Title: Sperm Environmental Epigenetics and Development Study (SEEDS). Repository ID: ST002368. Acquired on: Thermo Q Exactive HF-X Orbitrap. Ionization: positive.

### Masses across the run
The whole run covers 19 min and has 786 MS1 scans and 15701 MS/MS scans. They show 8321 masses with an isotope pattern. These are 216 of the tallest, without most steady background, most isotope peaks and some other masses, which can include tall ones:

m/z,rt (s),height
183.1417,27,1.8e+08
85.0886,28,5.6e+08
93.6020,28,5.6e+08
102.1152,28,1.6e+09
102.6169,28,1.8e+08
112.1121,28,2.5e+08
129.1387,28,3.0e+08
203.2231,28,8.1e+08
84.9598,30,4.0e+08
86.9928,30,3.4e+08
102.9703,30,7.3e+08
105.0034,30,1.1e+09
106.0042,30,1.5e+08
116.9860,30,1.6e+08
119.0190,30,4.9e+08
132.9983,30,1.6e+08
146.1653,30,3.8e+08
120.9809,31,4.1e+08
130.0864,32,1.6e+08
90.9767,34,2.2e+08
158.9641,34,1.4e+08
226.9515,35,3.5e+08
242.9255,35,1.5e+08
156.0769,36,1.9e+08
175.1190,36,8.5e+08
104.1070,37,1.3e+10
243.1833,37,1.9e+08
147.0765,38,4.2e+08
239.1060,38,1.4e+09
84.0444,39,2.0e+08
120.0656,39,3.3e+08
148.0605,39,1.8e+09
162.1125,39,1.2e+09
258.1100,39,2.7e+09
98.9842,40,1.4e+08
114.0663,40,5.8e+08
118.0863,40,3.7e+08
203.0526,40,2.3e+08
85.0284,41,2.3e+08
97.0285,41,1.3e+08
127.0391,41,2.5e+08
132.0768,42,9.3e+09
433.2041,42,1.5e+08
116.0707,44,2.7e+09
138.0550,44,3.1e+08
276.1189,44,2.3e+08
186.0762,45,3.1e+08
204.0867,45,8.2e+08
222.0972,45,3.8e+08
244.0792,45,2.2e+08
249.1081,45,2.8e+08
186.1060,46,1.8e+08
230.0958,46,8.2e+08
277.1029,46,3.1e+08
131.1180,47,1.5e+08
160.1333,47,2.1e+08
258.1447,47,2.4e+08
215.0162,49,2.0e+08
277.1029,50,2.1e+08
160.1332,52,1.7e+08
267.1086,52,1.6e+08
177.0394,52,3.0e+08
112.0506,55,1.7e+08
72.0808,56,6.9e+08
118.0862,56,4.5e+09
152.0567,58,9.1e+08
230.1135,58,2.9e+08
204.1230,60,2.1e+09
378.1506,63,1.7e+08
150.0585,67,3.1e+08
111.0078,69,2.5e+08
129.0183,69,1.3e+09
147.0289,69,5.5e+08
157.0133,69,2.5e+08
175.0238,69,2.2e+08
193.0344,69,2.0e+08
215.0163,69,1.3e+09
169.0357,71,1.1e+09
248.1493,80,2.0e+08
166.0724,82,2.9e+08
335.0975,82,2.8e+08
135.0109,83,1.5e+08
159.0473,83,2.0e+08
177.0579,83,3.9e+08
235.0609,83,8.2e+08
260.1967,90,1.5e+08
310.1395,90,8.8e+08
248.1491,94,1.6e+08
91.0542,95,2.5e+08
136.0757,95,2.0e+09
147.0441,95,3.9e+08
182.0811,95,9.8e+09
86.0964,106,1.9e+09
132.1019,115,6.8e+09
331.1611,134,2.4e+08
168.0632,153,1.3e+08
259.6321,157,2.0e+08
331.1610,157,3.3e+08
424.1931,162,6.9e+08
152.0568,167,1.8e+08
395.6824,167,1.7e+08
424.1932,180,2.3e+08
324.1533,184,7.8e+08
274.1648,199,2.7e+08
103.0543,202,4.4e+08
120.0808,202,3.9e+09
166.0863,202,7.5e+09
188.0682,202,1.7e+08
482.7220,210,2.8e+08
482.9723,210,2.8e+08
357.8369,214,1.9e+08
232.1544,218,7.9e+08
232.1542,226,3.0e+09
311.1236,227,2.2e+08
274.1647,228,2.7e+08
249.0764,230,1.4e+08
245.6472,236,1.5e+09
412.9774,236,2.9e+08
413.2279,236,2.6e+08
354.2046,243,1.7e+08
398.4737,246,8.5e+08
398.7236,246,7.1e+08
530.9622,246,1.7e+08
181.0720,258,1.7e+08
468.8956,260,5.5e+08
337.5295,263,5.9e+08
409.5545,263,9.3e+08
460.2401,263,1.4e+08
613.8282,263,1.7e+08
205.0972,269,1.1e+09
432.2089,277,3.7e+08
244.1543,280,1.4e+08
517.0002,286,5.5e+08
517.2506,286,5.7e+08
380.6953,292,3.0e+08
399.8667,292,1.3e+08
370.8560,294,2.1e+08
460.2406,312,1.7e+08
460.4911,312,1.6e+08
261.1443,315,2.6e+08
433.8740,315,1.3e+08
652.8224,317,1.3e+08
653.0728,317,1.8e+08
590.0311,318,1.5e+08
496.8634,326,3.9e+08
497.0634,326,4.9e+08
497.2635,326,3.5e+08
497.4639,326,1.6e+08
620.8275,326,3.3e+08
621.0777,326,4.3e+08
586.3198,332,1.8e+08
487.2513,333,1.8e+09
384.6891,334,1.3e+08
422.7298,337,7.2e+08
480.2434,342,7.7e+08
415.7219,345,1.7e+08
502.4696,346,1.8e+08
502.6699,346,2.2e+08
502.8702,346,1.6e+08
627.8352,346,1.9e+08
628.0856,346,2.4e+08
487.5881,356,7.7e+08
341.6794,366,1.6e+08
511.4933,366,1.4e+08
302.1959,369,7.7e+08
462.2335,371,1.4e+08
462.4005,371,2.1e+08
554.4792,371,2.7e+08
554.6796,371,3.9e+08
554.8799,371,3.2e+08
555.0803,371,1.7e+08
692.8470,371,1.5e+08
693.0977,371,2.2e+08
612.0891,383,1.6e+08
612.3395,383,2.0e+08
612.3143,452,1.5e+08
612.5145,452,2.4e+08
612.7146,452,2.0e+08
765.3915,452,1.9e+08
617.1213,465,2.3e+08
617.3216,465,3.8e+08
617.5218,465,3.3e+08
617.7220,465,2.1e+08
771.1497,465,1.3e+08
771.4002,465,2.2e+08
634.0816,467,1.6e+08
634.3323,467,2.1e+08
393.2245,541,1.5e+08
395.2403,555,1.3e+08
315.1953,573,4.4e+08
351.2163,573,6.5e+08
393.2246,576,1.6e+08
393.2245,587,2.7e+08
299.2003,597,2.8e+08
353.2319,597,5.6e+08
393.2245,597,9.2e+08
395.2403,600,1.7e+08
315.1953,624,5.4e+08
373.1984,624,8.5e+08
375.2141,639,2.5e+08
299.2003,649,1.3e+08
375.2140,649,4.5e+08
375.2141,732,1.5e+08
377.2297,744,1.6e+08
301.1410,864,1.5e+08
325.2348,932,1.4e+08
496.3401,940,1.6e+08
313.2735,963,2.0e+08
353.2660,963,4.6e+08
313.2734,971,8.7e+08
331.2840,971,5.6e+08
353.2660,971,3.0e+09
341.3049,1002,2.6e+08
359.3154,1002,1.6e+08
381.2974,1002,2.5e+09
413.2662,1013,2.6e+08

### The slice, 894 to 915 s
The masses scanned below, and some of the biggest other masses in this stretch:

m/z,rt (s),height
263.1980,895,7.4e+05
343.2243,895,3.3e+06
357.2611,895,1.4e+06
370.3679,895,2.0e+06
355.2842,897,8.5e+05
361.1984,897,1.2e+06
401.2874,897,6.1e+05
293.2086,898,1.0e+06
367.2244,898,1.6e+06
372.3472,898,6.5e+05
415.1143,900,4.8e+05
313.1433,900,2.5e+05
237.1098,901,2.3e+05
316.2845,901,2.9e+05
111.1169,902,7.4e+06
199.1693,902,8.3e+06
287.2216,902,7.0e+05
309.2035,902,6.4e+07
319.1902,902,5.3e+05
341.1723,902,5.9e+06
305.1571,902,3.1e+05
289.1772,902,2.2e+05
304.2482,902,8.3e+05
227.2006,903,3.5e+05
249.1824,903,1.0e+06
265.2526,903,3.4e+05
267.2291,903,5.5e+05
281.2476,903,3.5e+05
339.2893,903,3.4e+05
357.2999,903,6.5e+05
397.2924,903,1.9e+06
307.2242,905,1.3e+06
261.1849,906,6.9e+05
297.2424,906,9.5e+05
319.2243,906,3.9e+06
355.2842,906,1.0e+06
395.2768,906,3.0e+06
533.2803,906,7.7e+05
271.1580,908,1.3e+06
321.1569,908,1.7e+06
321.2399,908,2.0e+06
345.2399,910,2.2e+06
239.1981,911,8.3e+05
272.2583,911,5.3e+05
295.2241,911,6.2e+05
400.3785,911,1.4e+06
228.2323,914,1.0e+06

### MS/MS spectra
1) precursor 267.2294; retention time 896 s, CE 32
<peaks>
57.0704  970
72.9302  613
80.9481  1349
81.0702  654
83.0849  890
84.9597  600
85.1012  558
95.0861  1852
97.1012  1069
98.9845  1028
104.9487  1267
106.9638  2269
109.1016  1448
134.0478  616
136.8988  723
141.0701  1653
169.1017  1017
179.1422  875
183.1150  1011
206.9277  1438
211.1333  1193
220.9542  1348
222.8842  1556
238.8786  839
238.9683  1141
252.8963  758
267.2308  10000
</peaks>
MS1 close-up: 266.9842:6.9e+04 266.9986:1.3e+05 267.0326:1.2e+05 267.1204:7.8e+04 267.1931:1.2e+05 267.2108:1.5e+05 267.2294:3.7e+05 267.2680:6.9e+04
By mass alone: 85.1012 C6H13+, 57.0704 C4H9+. The spectrum may be mixed.

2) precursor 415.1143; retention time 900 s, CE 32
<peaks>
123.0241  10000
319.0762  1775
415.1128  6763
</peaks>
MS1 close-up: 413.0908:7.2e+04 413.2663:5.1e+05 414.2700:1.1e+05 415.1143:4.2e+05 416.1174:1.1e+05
Likely formula C26H16F2O3 ([M+H]+, ion C26H17F2O3+). (p = 0.95).
Fragment ions: 415.1128 C26H17F2O3+ (precursor) | 123.0241 C7H4FO+

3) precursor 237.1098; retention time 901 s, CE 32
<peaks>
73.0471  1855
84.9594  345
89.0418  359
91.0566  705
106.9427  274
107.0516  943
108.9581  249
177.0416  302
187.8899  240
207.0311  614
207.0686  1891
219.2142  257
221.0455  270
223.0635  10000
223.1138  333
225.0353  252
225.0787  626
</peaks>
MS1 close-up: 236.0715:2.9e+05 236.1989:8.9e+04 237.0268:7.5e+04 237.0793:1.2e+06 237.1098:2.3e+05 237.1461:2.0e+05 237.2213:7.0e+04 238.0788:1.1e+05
Likely siloxane background ion. (p = 0.95) The spectrum may be mixed.

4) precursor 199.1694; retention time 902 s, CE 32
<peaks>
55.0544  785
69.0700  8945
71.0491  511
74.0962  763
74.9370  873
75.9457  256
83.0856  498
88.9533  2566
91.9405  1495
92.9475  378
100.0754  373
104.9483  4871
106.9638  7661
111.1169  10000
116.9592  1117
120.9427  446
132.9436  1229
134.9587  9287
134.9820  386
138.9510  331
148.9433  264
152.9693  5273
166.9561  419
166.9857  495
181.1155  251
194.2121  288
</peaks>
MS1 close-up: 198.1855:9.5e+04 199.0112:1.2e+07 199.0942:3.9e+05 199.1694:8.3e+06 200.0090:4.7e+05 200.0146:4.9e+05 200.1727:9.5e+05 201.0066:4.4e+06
The ion is C12H23O2+. Much of the strong signal is not assigned to this ion. The spectrum may be mixed.

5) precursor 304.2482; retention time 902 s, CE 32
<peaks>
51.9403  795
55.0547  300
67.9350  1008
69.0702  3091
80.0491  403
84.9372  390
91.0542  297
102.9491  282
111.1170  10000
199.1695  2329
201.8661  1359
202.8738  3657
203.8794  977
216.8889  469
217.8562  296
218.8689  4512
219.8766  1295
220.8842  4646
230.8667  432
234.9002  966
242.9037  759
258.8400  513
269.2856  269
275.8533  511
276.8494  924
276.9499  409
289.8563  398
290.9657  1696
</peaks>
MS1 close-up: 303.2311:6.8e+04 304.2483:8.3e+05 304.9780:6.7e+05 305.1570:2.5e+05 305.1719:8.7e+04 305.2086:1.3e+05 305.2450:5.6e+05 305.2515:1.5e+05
Likely 2,2,4-Trimethyl-1,3-pentadienol diisobutyrate, CC(C)C(=O)OCC(C)(C)C(OC(=O)C(C)C)C(C)C (C16H30O4, [M+NH4]+).

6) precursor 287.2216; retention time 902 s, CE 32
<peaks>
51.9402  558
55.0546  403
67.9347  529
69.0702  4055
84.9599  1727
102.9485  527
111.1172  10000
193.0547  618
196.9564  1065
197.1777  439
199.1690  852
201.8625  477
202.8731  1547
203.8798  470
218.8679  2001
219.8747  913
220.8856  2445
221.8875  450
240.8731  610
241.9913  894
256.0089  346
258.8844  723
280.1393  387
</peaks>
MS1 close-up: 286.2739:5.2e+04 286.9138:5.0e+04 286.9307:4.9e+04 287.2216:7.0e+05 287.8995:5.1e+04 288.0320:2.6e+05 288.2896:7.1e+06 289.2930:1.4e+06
Likely 2,2,4-Trimethyl-1,3-pentadienol diisobutyrate, CC(C)C(=O)OCC(C)(C)C(OC(=O)C(C)C)C(C)C (C16H30O4, [M+H]+). (p = 0.80).
Chance of each structure for C16H30O4 [M+H]+: 0.80 2,2,4-Trimethyl-1,3-pentadienol diisobutyrate, CC(C)C(=O)OCC(C)(C)C(OC(=O)C(C)C)C(C)C | 0.04 2,4,4-trimethylpentane-1,3-diyl bis(2-methylpropanoate), CC(C)C(=O)OCC(C)C(OC(=O)C(C)C)C(C)(C)C | 0.16 none of these
Fragment ions: 199.1690 C12H23O2+ (loss of C4H8O2) | 111.1172 C8H15+ (loss of C8H16O4) | 69.0702 C5H9+ | 55.0546 C4H7+

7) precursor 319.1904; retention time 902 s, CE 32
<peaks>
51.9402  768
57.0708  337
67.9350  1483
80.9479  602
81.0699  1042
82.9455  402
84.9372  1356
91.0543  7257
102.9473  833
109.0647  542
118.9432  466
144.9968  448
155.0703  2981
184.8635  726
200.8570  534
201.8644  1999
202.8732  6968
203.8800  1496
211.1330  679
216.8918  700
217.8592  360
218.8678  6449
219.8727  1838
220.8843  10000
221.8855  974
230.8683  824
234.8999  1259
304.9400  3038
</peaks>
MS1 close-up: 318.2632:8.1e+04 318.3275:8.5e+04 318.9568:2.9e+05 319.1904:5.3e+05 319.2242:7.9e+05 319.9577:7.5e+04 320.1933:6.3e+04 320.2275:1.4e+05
Best ion formula, uncertain: C19H27O4+. The spectrum may be mixed.

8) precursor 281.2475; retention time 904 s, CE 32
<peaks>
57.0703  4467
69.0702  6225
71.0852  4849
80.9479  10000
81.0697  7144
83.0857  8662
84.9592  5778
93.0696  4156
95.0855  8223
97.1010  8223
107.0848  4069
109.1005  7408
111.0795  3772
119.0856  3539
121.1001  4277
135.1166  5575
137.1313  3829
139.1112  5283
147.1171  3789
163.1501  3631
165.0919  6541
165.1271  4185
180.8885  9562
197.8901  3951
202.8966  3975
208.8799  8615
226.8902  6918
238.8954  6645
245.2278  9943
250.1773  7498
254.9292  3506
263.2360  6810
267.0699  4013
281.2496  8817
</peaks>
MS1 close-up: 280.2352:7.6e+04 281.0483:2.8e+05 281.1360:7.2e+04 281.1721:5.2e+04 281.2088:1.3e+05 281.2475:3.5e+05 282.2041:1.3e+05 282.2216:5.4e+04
The ion is C18H33O2+. The spectrum may be mixed.

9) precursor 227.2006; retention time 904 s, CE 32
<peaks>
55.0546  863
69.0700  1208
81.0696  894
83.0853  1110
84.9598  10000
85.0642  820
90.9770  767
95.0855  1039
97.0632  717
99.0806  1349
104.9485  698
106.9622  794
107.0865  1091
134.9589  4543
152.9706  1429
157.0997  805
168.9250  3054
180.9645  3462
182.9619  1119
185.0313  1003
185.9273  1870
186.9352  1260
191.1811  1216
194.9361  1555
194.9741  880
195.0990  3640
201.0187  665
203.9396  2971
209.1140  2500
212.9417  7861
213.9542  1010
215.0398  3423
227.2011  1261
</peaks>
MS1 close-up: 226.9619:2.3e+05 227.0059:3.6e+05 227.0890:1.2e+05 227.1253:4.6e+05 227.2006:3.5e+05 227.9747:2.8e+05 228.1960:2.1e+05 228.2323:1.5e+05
Best ion formula, uncertain: C14H27O2+. A better scan would help confirm this. Much of the strong signal is not assigned to this ion. The spectrum may be mixed.

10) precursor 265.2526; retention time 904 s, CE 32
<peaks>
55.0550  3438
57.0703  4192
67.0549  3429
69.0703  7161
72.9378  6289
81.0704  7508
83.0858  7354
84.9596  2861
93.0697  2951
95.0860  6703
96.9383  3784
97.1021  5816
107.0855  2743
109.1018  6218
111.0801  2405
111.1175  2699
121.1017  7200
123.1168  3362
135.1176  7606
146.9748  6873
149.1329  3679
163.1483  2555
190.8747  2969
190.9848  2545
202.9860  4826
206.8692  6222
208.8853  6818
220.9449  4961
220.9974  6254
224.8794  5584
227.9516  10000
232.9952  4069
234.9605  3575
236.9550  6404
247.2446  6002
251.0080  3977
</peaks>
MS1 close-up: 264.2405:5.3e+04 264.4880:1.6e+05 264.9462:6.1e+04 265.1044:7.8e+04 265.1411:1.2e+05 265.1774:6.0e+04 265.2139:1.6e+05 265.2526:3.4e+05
The ion is C18H33O+. A better scan would help confirm this. The spectrum may be mixed.

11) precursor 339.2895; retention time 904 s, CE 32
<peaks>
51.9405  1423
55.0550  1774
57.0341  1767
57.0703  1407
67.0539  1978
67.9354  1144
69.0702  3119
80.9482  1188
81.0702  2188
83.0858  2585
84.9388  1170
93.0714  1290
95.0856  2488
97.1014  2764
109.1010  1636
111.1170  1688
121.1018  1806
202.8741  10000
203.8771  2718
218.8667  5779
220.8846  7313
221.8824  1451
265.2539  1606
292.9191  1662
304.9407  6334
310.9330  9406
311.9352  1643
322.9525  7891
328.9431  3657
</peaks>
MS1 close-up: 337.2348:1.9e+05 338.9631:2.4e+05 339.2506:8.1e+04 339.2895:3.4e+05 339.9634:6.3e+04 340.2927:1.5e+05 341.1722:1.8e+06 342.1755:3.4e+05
Best ion formula, uncertain: C21H39O3+. Much of the strong signal is not assigned to this ion. The spectrum may be mixed.

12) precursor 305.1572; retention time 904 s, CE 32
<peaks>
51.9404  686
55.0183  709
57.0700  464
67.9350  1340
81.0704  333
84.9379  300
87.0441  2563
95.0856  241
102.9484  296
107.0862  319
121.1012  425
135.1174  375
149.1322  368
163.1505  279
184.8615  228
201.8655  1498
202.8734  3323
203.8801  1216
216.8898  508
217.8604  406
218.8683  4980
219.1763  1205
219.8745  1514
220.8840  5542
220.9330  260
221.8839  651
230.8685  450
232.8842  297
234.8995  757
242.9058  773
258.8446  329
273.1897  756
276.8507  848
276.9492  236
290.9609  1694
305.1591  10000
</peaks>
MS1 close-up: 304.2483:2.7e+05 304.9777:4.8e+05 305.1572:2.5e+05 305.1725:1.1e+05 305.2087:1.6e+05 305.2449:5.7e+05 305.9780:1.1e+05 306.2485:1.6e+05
By mass alone: 149.1322 C11H17+, 135.1174 C10H15+, 121.1012 C9H13+, 107.0862 C8H11+, 87.0441 C4H7O2+, 81.0704 C6H9+, 57.0700 C4H9+, 55.0183 C3H3O+. The spectrum may be mixed.

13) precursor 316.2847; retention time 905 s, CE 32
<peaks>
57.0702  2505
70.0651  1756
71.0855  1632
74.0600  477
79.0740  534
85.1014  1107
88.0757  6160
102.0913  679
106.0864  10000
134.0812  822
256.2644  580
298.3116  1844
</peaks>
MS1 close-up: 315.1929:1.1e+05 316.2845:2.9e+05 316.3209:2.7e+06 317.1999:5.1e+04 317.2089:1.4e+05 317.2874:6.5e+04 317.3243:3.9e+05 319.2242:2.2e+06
Likely formula C18H37NO3 ([M+H]+, ion C18H38NO3+). (p = 0.71) The spectrum may be mixed.
Chance of each structure for C18H37NO3 [M+H]+: 0.25 N,N-bis(2-hydroxyethyl)tetradecanamide, CCCCCCCCCCCCCC(=O)N(CCO)CCO | 0.75 none of these
Fragment ions: 256.2644 C16H34NO+ (loss of C2H4O2) | 134.0812 C5H12NO3+ (loss of C13H26) | 106.0864 C4H12NO2+ | 102.0913 C5H12NO+ | 88.0757 C4H10NO+ | 85.1014 C6H13+ | 74.0600 C3H8NO+ | 71.0855 C5H11+ | 70.0651 C4H8N+ | 57.0702 C4H9+

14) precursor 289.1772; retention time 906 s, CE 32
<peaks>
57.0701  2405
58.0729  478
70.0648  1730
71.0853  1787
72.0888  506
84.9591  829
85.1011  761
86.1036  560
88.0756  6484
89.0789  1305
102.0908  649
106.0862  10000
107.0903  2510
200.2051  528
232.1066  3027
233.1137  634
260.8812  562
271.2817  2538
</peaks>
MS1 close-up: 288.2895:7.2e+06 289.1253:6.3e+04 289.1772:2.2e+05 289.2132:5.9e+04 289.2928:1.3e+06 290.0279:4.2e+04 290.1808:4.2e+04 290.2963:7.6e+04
By mass alone: 106.0862 C4H12NO2+, 88.0756 C4H10NO+, 85.1011 C6H13+, 71.0853 C5H11+, 70.0648 C4H8N+, 57.0701 C4H9+. Often a marker: 70.0648 (proline immonium); isomers are possible. The spectrum may be mixed.

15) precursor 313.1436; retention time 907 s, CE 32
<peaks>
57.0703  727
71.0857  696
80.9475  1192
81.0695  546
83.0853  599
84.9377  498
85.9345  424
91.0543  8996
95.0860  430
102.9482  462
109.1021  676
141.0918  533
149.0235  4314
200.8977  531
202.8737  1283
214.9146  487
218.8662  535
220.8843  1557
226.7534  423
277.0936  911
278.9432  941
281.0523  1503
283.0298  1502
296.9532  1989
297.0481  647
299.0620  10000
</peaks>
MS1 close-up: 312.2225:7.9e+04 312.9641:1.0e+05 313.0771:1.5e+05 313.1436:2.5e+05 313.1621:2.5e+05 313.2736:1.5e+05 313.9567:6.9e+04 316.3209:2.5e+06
By mass alone: 91.0543 C7H7+, 83.0853 C6H11+, 81.0695 C6H9+, 71.0857 C5H11+, 57.0703 C4H9+. Often a marker: 91.0543 (benzyl or tropylium); isomers are possible. The spectrum may be mixed.

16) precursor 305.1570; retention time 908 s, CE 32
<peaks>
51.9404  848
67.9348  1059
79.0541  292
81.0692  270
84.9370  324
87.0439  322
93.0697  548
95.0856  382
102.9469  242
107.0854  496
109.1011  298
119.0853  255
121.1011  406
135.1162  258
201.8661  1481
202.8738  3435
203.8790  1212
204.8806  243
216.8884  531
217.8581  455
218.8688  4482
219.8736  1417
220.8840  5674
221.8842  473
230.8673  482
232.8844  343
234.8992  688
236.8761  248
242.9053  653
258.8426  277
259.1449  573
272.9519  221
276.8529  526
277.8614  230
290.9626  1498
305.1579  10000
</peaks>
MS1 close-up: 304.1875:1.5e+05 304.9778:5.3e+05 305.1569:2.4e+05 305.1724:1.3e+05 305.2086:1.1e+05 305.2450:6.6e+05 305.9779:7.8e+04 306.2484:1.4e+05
Best ion formula, uncertain: C18H25O2S+. A better scan would help confirm this. Much of the strong signal is not assigned to this ion. The spectrum may be mixed.

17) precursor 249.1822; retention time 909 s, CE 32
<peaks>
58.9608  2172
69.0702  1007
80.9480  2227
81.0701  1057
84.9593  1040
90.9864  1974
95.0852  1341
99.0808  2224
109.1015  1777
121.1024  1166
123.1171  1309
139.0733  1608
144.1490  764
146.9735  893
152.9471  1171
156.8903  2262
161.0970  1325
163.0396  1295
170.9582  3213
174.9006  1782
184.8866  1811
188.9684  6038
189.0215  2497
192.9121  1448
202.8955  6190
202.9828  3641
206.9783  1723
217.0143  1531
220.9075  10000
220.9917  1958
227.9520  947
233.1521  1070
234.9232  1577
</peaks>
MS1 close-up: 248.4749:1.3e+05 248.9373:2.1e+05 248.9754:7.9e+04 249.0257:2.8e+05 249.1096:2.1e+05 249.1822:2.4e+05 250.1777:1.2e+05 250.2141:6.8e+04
Likely inorganic or metal-containing ion. (p = 0.80) The spectrum may be mixed.

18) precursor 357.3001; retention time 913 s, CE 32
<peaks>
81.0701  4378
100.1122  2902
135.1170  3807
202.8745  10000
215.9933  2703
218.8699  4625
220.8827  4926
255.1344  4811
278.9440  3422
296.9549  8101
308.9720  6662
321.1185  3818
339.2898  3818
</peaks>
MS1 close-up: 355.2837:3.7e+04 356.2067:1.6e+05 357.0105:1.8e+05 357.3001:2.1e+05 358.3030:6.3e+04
Best ion formula, uncertain: C21H41O4+. Much of the strong signal is not assigned to this ion.

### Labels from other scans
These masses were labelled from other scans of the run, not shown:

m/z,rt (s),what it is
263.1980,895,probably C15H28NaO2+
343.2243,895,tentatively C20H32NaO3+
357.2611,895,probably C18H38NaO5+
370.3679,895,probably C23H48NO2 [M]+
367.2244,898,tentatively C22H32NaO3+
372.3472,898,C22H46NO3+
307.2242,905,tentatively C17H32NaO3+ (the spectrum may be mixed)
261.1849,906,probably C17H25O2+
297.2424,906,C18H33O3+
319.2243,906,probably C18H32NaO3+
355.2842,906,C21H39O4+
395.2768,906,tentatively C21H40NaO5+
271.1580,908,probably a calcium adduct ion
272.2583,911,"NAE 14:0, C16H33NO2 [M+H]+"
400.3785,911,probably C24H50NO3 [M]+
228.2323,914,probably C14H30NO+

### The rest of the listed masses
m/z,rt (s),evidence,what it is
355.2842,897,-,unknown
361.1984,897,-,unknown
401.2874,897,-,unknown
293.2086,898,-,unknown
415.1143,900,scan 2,probably C26H16F2O3 [M+H]+
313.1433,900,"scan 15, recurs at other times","unknown (perhaps background, or a peak's tail)"
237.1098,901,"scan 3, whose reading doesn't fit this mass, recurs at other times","unknown (perhaps background, or a peak's tail)"
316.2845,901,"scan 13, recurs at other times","probably C18H37NO3 [M+H]+ (the spectrum may be mixed) (perhaps background, or a peak's tail)"
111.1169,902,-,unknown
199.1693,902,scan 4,probably C12H23O2+ (the spectrum may be mixed)
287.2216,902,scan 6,"likely 2,2,4-Trimethyl-1,3-pentadienol diisobutyrate, C16H30O4 [M+H]+, usually a lab contaminant"
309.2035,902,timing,"probably [M+Na]+ of the molecule that gives 287.2216 (C16H30O4), usually a lab contaminant"
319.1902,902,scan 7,tentatively C19H27O4+ (the spectrum may be mixed)
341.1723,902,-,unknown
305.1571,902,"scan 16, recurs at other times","tentatively C18H25O2S+ (the spectrum may be mixed) (perhaps background, or a peak's tail)"
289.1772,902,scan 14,unknown
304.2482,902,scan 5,"likely 2,2,4-Trimethyl-1,3-pentadienol diisobutyrate, C16H30O4 [M+NH4]+, usually a lab contaminant"
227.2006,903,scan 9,tentatively C14H27O2+ (the spectrum may be mixed)
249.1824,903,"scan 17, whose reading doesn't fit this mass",unknown
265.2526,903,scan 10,probably C18H33O+ (the spectrum may be mixed)
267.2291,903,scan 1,unknown
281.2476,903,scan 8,probably C18H33O2+ (the spectrum may be mixed)
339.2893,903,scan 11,tentatively C21H39O3+ (the spectrum may be mixed)
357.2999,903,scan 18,tentatively C21H41O4+ (the spectrum may be mixed)
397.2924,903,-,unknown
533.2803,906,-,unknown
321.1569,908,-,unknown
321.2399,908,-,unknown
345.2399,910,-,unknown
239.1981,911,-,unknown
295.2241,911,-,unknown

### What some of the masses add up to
- At 902 s, 2 masses probably come from one molecule, likely 2,2,4-Trimethyl-1,3-pentadienol diisobutyrate (C16H30O4), usually a lab contaminant: 287.2216 [M+H]+ and 309.2035 [M+Na]+.